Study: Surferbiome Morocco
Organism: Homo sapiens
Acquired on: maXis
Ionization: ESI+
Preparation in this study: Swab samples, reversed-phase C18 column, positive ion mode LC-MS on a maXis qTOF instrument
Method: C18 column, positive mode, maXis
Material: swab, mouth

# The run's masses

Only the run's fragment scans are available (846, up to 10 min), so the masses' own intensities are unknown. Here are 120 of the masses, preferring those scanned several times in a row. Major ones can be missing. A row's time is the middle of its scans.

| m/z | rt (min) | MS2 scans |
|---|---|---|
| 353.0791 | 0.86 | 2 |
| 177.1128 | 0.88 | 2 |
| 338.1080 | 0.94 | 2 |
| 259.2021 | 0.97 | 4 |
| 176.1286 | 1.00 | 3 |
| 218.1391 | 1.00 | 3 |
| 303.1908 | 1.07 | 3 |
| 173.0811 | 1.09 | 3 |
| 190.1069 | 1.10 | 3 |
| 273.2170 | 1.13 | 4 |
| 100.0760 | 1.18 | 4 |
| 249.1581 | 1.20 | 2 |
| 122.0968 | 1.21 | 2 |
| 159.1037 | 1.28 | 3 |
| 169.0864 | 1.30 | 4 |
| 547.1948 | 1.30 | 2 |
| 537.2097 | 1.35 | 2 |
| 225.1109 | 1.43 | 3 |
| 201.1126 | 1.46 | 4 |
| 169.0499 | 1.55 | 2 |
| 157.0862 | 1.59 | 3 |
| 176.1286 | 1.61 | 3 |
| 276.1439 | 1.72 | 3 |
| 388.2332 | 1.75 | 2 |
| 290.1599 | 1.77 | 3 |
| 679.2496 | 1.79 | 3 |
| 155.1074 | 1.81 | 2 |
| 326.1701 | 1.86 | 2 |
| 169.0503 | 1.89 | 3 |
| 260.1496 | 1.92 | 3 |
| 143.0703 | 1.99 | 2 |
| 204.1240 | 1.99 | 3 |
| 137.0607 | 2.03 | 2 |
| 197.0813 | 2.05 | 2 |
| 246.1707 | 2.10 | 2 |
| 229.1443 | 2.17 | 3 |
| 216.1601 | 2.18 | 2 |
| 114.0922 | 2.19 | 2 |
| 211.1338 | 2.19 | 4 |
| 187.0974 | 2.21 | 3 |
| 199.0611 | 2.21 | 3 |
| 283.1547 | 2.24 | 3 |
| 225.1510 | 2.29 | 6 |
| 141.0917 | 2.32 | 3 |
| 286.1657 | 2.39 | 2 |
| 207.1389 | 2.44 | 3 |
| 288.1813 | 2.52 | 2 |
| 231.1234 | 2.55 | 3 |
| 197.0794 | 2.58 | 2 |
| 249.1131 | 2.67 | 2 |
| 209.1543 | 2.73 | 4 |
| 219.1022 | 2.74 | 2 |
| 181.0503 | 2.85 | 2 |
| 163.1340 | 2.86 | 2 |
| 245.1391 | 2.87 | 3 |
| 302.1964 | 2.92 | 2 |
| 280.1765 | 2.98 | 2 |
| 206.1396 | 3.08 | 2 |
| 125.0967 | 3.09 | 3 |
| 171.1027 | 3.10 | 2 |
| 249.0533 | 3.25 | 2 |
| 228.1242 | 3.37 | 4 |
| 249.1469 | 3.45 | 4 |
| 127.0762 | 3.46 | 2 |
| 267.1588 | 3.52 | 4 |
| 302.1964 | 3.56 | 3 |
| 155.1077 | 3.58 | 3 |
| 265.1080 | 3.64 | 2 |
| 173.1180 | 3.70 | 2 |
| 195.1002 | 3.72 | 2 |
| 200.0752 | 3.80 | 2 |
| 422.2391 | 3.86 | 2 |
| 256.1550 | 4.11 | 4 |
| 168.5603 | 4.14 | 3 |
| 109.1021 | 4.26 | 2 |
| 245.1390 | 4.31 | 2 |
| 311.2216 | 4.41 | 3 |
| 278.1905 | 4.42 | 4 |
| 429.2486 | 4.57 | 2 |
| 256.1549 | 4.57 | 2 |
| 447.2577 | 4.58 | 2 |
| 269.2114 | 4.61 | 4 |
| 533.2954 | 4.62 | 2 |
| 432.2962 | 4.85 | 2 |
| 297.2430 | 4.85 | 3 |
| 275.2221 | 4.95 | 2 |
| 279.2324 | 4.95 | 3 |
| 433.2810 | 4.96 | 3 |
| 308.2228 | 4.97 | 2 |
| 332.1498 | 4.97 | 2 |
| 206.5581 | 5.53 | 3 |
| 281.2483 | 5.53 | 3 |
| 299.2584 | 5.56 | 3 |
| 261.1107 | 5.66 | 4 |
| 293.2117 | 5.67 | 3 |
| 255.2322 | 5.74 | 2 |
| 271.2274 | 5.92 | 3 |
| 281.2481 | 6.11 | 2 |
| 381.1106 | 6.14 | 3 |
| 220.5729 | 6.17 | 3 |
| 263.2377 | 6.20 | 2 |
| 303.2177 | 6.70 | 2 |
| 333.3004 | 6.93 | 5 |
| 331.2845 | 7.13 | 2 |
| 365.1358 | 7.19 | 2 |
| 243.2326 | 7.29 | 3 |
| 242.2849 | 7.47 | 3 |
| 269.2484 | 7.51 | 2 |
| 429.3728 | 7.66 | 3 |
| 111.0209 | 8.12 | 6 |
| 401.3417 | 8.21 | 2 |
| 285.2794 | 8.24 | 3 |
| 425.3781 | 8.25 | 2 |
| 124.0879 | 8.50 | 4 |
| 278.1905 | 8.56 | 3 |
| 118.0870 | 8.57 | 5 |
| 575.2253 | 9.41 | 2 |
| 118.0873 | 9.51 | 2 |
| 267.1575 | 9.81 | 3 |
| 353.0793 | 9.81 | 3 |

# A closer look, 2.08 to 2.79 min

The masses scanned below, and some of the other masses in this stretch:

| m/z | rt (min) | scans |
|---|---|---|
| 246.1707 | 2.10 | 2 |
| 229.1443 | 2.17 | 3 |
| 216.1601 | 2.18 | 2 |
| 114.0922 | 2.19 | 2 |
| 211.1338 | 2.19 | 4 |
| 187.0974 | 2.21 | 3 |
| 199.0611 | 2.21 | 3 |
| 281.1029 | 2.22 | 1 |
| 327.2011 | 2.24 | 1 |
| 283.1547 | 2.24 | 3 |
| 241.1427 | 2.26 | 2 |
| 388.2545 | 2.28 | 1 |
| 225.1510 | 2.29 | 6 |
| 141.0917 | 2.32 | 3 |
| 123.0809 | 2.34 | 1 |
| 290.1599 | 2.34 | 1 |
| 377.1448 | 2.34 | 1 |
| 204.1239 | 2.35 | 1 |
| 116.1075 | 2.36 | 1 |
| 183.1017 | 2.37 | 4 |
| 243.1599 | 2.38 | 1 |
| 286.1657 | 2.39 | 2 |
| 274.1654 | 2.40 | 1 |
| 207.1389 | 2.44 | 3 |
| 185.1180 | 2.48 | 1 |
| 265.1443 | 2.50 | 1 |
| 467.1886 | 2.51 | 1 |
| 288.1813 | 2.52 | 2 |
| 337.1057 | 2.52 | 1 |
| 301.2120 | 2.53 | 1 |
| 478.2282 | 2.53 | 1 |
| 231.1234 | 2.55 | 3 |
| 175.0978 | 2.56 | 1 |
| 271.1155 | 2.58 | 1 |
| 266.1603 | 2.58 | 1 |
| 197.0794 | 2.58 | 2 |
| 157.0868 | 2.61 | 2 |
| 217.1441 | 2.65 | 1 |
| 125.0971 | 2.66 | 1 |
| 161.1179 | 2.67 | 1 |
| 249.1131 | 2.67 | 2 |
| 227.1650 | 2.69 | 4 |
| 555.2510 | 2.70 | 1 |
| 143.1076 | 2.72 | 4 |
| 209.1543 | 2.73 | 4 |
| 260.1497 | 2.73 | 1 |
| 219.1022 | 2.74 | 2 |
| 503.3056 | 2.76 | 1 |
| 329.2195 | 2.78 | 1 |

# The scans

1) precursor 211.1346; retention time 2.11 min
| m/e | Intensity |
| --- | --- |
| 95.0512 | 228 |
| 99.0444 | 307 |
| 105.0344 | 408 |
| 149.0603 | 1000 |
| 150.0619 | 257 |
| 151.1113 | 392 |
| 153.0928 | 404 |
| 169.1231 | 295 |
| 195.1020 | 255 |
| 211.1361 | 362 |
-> The ion is C12H19O3+.
Assigned peaks:
m/z 211.1361 precursor
m/z 195.1020 C11H15O3+ (loss of CH4)
m/z 169.1231 C10H17O2+ (loss of C2H2O)
m/z 153.0928 C9H13O2+ (loss of C3H6O)
m/z 151.1113 C10H15O+ (loss of C2H4O2)
m/z 149.0603 C9H9O2+
m/z 105.0344 C7H5O+
m/z 99.0444 C5H7O2+
m/z 95.0512 C6H7O+

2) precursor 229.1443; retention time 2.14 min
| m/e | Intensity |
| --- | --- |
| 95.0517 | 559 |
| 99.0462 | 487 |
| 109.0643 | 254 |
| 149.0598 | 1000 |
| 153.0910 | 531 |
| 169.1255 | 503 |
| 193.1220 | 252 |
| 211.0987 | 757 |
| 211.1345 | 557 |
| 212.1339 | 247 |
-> Best ion formula, uncertain: C12H21O4+.

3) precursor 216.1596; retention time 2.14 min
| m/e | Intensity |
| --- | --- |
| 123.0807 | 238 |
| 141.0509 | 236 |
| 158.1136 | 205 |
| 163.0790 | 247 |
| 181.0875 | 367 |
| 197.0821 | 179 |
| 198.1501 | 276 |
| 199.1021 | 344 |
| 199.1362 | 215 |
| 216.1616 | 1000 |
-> Best ion formula, uncertain: C11H22NO3+.

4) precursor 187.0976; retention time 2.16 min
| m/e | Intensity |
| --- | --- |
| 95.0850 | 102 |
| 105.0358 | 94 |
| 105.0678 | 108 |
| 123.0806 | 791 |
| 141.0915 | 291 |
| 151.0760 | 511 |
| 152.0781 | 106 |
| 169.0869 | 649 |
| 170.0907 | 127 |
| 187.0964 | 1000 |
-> The ion is C9H15O4+.
Assigned peaks:
m/z 187.0964 precursor
m/z 169.0869 C9H13O3+ (loss of H2O)
m/z 151.0760 C9H11O2+ (loss of 2 H2O)
m/z 141.0915 C8H13O2+ (loss of CH2O2)
m/z 123.0806 C8H11O+ (loss of CH2O2 + H2O)
m/z 105.0358 C7H5O+
m/z 95.0850 C7H11+ (loss of C2H4O4)

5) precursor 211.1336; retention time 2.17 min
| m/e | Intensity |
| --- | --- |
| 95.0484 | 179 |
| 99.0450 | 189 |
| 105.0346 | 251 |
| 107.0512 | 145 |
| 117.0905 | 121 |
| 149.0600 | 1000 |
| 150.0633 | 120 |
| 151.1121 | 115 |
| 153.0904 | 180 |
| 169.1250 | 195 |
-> Best ion formula, uncertain: C12H19O3+.
Assigned peaks:
m/z 169.1250 C10H17O2+ (loss of C2H2O)
m/z 151.1121 C10H15O+ (loss of C2H4O2)
m/z 149.0600 C9H9O2+
m/z 117.0905 C6H13O2+ (loss of C6H6O)
m/z 107.0512 C7H7O+
m/z 105.0346 C7H5O+
m/z 99.0450 C5H7O2+
m/z 95.0484 C6H7O+

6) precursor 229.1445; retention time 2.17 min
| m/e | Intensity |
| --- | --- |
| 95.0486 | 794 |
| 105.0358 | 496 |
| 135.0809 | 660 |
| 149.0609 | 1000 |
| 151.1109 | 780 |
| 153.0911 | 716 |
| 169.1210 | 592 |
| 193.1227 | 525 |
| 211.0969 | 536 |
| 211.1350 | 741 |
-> Precursor loses H2O to 211.1350, 2 H2O to 193.1227.

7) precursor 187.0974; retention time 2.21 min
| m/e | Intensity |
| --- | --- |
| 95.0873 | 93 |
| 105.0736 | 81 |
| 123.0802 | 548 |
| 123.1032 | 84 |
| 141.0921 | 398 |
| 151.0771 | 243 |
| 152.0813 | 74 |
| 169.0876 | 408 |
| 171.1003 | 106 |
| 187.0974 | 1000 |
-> C9H15O4+; most likely C9H14O4 as [M+H]+. No structure assigned.
Assigned peaks:
m/z 187.0974 precursor
m/z 169.0876 C9H13O3+ (loss of H2O)
m/z 151.0771 C9H11O2+ (loss of 2 H2O)
m/z 141.0921 C8H13O2+ (loss of CH2O2)
m/z 123.0802 C8H11O+ (loss of CH2O2 + H2O)
m/z 95.0873 C7H11+ (loss of C2H4O4)

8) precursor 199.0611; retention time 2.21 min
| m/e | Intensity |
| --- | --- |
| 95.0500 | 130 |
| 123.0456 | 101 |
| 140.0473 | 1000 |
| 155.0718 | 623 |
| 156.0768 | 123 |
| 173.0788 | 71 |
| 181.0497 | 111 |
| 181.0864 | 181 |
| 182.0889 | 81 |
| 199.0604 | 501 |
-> [M+H]+ of C9H10O5; a weak lead is Syringic acid, COc1cc(C(=O)O)cc(OC)c1O or something close to it.
Chance of each structure for C9H10O5 [M+H]+:
Syringic acid, COc1cc(C(=O)O)cc(OC)c1O (32%)
3-Hydroxy-4,5-dimethoxybenzoic acid, COc1cc(C(=O)O)cc(O)c1OC (20%)
none of these (48%)
Assigned peaks:
m/z 199.0604 precursor
m/z 181.0497 C9H9O4+ (loss of H2O)
m/z 155.0718 C8H11O3+ (loss of CO2)
m/z 123.0456 C7H7O2+ (loss of C2H4O3)
m/z 95.0500 C6H7O+

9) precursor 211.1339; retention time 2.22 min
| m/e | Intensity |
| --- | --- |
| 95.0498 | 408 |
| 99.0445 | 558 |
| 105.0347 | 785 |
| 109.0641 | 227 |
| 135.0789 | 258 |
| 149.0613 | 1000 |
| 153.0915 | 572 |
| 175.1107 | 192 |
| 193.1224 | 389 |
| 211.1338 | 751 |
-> The ion is C12H19O3+.
Assigned peaks:
m/z 211.1338 precursor
m/z 193.1224 C12H17O2+ (loss of H2O)
m/z 153.0915 C9H13O2+ (loss of C3H6O)
m/z 149.0613 C9H9O2+
m/z 109.0641 C7H9O+
m/z 105.0347 C7H5O+
m/z 99.0445 C5H7O2+
m/z 95.0498 C6H7O+

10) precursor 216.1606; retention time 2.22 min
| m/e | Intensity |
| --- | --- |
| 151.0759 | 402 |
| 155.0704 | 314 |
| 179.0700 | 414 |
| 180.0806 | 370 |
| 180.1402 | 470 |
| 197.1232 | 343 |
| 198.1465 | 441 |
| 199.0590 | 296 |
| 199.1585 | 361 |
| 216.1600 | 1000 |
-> Best ion formula, uncertain: C11H22NO3+.

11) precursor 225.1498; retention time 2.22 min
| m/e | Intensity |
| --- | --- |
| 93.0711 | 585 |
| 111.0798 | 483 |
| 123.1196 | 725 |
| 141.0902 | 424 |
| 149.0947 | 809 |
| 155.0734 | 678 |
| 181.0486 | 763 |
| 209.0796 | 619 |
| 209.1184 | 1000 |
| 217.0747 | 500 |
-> Low-mass fragments fit 123.1196 C9H15+, 93.0711 C7H9+.

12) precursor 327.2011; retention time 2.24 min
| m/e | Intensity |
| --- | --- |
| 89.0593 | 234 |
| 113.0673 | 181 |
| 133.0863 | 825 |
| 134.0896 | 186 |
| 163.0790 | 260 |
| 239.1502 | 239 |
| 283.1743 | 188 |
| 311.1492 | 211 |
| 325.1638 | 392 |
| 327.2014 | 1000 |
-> Best ion formula, uncertain: C14H31O8+. A better scan would help confirm this.

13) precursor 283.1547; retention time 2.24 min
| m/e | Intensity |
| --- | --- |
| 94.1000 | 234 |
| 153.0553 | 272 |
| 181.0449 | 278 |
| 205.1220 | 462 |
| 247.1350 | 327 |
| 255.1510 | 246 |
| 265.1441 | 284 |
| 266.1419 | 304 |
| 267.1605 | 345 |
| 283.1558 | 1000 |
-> Best ion formula, uncertain: C15H23O5+. Much of the strong signal is not assigned to this ion.

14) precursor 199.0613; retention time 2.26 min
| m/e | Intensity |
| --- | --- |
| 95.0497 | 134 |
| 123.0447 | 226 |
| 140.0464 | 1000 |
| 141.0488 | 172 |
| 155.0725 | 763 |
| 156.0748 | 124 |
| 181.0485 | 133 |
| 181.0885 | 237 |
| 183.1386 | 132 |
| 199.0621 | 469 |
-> [M+H]+ of C9H10O5; best candidate, uncertain: Syringic acid, COc1cc(C(=O)O)cc(OC)c1O.
Chance of each structure for C9H10O5 [M+H]+:
Syringic acid, COc1cc(C(=O)O)cc(OC)c1O (56%)
3-Hydroxy-4,5-dimethoxybenzoic acid, COc1cc(C(=O)O)cc(O)c1OC (20%)
none of these (24%)
Assigned peaks:
m/z 199.0621 precursor
m/z 155.0725 C8H11O3+ (loss of CO2)
m/z 123.0447 C7H7O2+ (loss of C2H4O3)
m/z 95.0497 C6H7O+

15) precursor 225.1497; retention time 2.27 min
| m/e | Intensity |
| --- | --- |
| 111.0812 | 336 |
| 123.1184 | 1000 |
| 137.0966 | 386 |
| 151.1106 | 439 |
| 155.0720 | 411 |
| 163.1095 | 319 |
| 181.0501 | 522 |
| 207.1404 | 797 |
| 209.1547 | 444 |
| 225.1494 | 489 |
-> The ion is C13H21O3+.

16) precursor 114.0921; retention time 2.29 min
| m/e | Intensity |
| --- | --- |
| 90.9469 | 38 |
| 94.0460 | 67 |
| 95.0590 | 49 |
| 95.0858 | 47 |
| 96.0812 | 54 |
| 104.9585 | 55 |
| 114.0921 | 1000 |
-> C6H12NO+; most likely C6H11NO as [M+H]+. No structure assigned.

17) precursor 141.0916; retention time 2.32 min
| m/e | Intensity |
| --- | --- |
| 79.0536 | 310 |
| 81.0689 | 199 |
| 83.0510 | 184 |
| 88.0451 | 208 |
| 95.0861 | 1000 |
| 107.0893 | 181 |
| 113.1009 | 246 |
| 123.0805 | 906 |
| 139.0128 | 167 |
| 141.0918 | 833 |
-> The ion is C8H13O2+.
Assigned peaks:
m/z 141.0918 precursor
m/z 123.0805 C8H11O+ (loss of H2O)
m/z 95.0861 C7H11+ (loss of CH2O2)
m/z 83.0510 C5H7O+ (loss of C3H6O)
m/z 81.0689 C6H9+ (loss of C2H4O2)
m/z 79.0536 C6H7+ (loss of C2H6O2)

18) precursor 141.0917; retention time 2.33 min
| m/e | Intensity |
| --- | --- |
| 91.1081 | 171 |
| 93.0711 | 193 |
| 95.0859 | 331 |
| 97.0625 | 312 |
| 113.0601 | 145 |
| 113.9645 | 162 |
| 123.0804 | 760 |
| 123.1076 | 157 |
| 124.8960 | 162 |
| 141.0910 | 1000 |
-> The ion is C8H13O2+.

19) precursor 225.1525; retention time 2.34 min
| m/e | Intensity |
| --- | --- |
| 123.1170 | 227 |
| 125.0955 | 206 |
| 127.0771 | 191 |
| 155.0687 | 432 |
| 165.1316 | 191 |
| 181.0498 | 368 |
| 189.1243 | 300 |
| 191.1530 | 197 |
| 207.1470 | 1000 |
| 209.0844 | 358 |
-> Precursor loses C2H4O2 to 165.1316.

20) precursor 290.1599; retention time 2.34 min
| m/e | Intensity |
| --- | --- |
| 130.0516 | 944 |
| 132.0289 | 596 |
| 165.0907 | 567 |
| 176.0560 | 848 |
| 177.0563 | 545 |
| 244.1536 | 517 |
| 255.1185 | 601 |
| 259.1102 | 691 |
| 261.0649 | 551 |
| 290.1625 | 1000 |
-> Best ion formula, uncertain: C13H24NO6+. The call may need more than this one scan. Much of the strong signal is not assigned to this ion.

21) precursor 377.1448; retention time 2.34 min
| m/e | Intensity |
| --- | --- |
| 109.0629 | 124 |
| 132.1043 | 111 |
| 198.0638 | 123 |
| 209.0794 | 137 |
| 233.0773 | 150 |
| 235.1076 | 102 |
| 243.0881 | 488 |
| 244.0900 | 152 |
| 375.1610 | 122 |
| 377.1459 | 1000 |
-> [M+H]+ of C17H20N4O6; a weak lead is Riboflavin, Cc1cc2nc3c(=O)[nH]c(=O)nc-3n(CC(O)C(O)C(O)CO)c2cc1C or something close to it. A better scan would help confirm this.
Chance of each structure for C17H20N4O6 [M+H]+:
Riboflavin, Cc1cc2nc3c(=O)[nH]c(=O)nc-3n(CC(O)C(O)C(O)CO)c2cc1C (34%)
Cc1ccc2c(nc3c(=O)[nH]c(=O)nc-3n2CC(O)C(O)C(O)CO)c1C (7%)
none of these (59%)
Assigned peaks:
m/z 377.1459 precursor
m/z 233.0773 C8H13N2O6+
m/z 209.0794 C6H13N2O6+
m/z 132.1043 C6H14NO2+
m/z 109.0629 C2H9N2O3+

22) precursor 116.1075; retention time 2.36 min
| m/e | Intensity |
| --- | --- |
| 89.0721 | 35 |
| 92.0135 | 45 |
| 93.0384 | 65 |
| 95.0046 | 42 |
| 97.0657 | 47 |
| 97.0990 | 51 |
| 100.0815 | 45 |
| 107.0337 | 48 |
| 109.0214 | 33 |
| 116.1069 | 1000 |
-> Best ion formula, uncertain: C6H14NO+.

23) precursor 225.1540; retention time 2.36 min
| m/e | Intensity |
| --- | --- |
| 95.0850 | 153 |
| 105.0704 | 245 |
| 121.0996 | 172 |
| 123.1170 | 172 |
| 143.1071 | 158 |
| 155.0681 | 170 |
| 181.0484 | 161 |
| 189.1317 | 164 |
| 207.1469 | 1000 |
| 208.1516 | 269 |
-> Precursor loses 2 H2O to 189.1317.

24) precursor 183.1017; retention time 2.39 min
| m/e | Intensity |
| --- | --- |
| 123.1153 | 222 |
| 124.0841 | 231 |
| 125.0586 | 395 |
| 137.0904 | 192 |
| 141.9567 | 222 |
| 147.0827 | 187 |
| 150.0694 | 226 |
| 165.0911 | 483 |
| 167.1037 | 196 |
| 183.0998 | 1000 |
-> Precursor loses H2O to 165.0911.

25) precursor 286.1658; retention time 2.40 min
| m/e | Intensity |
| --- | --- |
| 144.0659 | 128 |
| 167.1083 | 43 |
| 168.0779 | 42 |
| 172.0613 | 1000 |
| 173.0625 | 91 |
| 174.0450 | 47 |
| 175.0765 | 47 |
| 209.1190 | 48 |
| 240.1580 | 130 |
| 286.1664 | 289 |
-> C14H24NO5+; most likely C14H23NO5 as [M+H]+. No structure assigned. A better scan would help confirm this.
Assigned peaks:
m/z 286.1664 precursor
m/z 209.1190 C12H17O3+ (loss of C2H7NO2)
m/z 175.0765 C11H11O2+
m/z 172.0613 C7H10NO4+
m/z 167.1083 C10H15O2+
m/z 144.0659 C6H10NO3+

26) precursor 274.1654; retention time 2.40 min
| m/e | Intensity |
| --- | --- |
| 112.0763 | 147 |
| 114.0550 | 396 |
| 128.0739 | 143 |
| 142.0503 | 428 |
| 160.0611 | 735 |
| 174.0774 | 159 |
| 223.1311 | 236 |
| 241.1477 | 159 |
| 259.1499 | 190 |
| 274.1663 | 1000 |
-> Best ion formula, uncertain: C13H24NO5+. A better scan would help confirm this.

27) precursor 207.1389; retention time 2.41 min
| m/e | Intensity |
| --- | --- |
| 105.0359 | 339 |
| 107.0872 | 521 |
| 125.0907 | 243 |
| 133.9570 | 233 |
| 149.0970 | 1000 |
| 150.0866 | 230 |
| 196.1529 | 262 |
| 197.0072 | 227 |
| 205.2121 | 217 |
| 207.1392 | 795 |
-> Best ion formula, uncertain: C13H19O2+. Much of the strong signal is not assigned to this ion.

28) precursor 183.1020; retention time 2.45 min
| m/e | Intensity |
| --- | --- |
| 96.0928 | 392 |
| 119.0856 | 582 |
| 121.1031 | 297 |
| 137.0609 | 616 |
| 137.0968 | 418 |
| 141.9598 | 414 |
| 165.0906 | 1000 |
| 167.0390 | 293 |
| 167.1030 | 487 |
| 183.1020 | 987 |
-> Best ion formula, uncertain: C10H15O3+. Much of the strong signal is not assigned to this ion.

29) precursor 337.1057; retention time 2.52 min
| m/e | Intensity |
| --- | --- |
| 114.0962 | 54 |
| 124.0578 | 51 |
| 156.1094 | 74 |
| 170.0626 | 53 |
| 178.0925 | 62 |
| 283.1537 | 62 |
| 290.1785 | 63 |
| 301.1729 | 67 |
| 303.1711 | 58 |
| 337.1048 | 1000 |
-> The ion is C18H18NaO5+. Another ion of the same compound would help confirm this.

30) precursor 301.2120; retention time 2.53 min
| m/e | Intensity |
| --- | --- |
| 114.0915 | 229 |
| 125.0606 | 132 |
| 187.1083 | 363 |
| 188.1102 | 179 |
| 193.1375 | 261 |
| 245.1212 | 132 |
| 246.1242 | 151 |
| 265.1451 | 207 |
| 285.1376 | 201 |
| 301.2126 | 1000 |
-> No confident match or formula.

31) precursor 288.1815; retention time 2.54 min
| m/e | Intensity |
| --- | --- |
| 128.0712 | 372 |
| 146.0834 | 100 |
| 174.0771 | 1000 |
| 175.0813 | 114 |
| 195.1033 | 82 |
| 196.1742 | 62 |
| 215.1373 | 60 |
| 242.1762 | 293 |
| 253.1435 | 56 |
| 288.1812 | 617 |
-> Best ion formula, uncertain: C14H26NO5+.
Assigned peaks:
m/z 288.1812 precursor
m/z 253.1435 C14H21O4+ (loss of H2O + NH3)
m/z 242.1762 C13H24NO3+ (loss of CH2O2)
m/z 195.1033 C11H15O3+
m/z 174.0771 C7H12NO4+
m/z 146.0834 C6H12NO3+
m/z 128.0712 C6H10NO2+

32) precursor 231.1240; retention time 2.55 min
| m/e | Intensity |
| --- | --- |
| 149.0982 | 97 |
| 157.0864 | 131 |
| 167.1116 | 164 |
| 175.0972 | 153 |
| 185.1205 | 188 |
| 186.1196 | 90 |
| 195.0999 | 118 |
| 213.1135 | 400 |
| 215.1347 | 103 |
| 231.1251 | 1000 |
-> Best ion formula, uncertain: C11H19O5+.

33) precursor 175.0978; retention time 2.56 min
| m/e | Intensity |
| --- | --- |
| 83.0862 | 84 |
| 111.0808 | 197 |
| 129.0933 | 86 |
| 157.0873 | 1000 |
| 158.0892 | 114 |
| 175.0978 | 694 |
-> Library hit: Suberic acid; C8H14O4; [M+H]+; O=C(O)CCCCCCC(=O)O. In shorthand, FA 8:1;O2.
Assigned peaks:
m/z 175.0978 precursor
m/z 157.0873 C8H13O3+ (loss of H2O)
m/z 111.0808 C7H11O+ (loss of CH2O2 + H2O)
m/z 83.0862 C6H11+ (loss of C2H4O4)

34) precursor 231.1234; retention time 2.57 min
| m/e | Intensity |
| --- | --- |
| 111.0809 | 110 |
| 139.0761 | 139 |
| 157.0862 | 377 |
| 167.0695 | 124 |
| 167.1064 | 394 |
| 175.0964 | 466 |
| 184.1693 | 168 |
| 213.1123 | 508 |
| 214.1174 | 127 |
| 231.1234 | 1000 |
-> Best ion formula, uncertain: C11H19O5+.
Assigned peaks:
m/z 231.1234 precursor
m/z 213.1123 C11H17O4+ (loss of H2O)
m/z 175.0964 C8H15O4+ (loss of C3H4O)
m/z 167.1064 C10H15O2+ (loss of CH2O2 + H2O)
m/z 157.0862 C8H13O3+ (loss of C3H6O2)
m/z 139.0761 C8H11O2+ (loss of C3H8O3)
m/z 111.0809 C7H11O+

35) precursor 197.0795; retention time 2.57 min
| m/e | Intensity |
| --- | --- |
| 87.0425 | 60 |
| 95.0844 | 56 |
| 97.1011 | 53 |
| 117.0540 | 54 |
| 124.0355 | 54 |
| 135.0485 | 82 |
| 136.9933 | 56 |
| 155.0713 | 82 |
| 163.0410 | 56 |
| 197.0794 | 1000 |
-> Appears at about the same time as scan 33, and together they fit one molecule, C8H14O4, as [M+H]+ there and [M+Na]+ here. That would make the ion C8H14NaO4+.

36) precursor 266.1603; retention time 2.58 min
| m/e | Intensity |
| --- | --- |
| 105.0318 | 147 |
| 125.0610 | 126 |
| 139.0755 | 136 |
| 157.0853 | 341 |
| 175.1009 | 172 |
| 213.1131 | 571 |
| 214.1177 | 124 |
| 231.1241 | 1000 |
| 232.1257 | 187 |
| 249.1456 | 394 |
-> Precursor loses H2O + NH3 to 231.1241.

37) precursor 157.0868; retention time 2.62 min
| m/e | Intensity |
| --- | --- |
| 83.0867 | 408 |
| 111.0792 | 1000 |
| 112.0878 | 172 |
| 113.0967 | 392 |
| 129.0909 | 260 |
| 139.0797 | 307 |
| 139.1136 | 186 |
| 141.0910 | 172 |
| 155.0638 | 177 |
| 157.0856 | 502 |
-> Appears at about the same time as scan 33, and the two masses fit one molecule, C8H14O4, as [M+H]+ there and [M+H-H2O]+ here. The ion is then C8H13O3+.

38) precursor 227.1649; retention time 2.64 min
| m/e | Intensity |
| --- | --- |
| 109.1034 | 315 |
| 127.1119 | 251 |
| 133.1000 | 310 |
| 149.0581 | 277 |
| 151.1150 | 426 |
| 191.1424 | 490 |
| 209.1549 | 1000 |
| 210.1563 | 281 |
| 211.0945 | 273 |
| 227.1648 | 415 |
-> Best ion formula, uncertain: C13H23O3+. Much of the strong signal is not assigned to this ion.

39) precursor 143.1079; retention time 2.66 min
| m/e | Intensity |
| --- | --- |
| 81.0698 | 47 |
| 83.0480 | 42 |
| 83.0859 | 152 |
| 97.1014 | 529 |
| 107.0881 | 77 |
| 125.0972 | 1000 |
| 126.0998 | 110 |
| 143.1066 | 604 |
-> C8H15O2+; most likely C8H14O2 as [M+H]+. No structure assigned. Class: Lactones.
Chance of each structure for C8H14O2 [M+H]+:
CCCC1CCCC(=O)O1 (21%)
gamma-Octanolactone, CCCCC1CCC(=O)O1 (12%)
none of these (67%)
Assigned peaks:
m/z 143.1066 precursor
m/z 125.0972 C8H13O+ (loss of H2O)
m/z 107.0881 C8H11+ (loss of 2 H2O)
m/z 97.1014 C7H13+ (loss of CH2O2)
m/z 83.0859 C6H11+ (loss of C2H4O2)
m/z 81.0698 C6H9+ (loss of C2H6O2)

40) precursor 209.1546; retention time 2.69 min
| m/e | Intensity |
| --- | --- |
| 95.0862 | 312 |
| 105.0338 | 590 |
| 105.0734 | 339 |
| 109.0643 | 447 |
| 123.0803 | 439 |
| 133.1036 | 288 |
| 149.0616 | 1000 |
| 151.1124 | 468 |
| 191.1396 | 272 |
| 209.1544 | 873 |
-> Best ion formula, uncertain: C13H21O2+. Possibly formed in the source.

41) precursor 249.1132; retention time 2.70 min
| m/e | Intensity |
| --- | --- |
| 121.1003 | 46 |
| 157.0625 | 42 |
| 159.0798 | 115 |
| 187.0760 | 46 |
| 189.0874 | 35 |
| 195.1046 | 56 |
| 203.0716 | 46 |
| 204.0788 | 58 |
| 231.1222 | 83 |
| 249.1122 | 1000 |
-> The ion is C14H17O4+. A better scan would help confirm this.

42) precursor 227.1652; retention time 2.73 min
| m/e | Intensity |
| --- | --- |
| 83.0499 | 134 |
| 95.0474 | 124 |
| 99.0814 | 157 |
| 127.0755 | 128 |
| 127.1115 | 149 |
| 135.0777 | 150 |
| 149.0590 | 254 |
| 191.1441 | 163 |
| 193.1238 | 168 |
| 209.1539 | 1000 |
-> The ion is C13H23O3+.
Assigned peaks:
m/z 209.1539 C13H21O2+ (loss of H2O)
m/z 193.1238 C12H17O2+
m/z 191.1441 C13H19O+ (loss of 2 H2O)
m/z 127.1115 C8H15O+
m/z 127.0755 C7H11O2+
m/z 99.0814 C6H11O+
m/z 83.0499 C5H7O+

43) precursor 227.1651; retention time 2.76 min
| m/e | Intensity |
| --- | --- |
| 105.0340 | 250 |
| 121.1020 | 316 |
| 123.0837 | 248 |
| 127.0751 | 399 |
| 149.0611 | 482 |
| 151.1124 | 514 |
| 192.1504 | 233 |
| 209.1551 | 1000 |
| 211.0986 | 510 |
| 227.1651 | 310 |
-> The ion is C13H23O3+.
Assigned peaks:
m/z 227.1651 precursor
m/z 209.1551 C13H21O2+ (loss of H2O)
m/z 151.1124 C10H15O+ (loss of C3H8O2)
m/z 127.0751 C7H11O2+
m/z 121.1020 C9H13+
m/z 105.0340 C7H5O+

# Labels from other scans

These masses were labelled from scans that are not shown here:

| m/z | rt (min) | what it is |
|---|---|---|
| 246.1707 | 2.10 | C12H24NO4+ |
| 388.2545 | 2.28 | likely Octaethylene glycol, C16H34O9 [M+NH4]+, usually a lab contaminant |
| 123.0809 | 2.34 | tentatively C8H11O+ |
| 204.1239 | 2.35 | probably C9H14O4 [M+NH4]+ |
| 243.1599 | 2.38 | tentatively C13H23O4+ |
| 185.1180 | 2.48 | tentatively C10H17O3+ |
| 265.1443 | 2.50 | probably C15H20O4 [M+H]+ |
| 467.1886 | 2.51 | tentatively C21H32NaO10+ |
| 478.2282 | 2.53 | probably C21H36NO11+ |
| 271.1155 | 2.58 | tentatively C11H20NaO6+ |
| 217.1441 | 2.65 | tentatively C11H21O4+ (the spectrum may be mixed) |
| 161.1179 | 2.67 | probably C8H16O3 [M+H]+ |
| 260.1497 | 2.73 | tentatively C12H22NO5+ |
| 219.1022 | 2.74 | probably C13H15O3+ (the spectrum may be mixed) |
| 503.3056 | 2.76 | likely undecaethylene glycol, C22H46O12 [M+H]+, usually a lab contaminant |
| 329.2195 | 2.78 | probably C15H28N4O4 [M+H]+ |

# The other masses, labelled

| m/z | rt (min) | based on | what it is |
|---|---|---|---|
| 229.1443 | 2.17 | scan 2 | tentatively C12H21O4+ |
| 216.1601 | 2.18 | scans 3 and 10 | tentatively C11H22NO3+ |
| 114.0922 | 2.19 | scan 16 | probably C6H11NO [M+H]+ |
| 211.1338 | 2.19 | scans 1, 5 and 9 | C12H19O3+ |
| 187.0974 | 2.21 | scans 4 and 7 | probably C9H14O4 [M+H]+ |
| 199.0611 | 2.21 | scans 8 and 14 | tentatively Syringic acid or an isomer, C9H10O5 [M+H]+ |
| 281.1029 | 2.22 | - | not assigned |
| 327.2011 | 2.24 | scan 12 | tentatively C14H31O8+ |
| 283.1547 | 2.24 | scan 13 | tentatively C15H23O5+ (the spectrum may be mixed) |
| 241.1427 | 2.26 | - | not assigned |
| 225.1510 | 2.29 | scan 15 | probably C13H21O3+ |
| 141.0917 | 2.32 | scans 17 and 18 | C8H13O2+ |
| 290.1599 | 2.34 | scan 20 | tentatively C13H24NO6+ (the spectrum may be mixed) |
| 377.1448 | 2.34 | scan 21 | tentatively Riboflavin or an isomer, C17H20N4O6 [M+H]+ |
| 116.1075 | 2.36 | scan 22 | tentatively C6H14NO+ |
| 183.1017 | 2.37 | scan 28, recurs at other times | tentatively C10H15O3+ (the spectrum may be mixed) (perhaps background, or a peak's tail) |
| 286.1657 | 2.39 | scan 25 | probably C14H23NO5 [M+H]+ |
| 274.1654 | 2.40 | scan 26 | tentatively C13H24NO5+ |
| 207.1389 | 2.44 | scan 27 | tentatively C13H19O2+ (the spectrum may be mixed) |
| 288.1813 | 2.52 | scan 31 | tentatively C14H26NO5+ |
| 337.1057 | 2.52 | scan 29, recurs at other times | probably C18H18NaO5+ (perhaps background, or a peak's tail) |
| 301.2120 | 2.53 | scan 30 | not assigned |
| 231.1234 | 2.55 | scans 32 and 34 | tentatively C11H19O5+ |
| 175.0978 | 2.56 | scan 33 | putatively Suberic acid, C8H14O4 [M+H]+ |
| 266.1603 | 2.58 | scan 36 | not assigned |
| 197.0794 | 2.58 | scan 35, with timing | probably [M+Na]+ of the molecule that gives 175.0978 (putatively Suberic acid) |
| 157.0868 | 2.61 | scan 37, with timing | probably [M+H-H2O]+ of the molecule that gives 175.0978 (putatively Suberic acid) |
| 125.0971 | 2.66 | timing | probably [M+H-2H2O]+ of the molecule that gives 161.1179 (C8H16O3) |
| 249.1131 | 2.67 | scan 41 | probably C14H17O4+ |
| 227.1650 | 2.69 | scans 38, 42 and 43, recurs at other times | tentatively C13H23O3+ (the spectrum may be mixed) (perhaps background, or a peak's tail) |
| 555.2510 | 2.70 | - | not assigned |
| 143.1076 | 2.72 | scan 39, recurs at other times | probably C8H14O2 [M+H]+ (perhaps background, or a peak's tail) |
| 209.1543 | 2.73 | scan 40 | tentatively C13H21O2+ |

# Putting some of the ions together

- At 2.56 min, 3 masses probably come from one molecule, putatively Suberic acid (C8H14O4): 175.0978 [M+H]+, 197.0794 [M+Na]+ and 157.0868 [M+H-H2O]+.
- At 2.67 min, 2 masses probably come from one molecule, C8H16O3: 161.1179 [M+H]+ and 125.0971 [M+H-2H2O]+.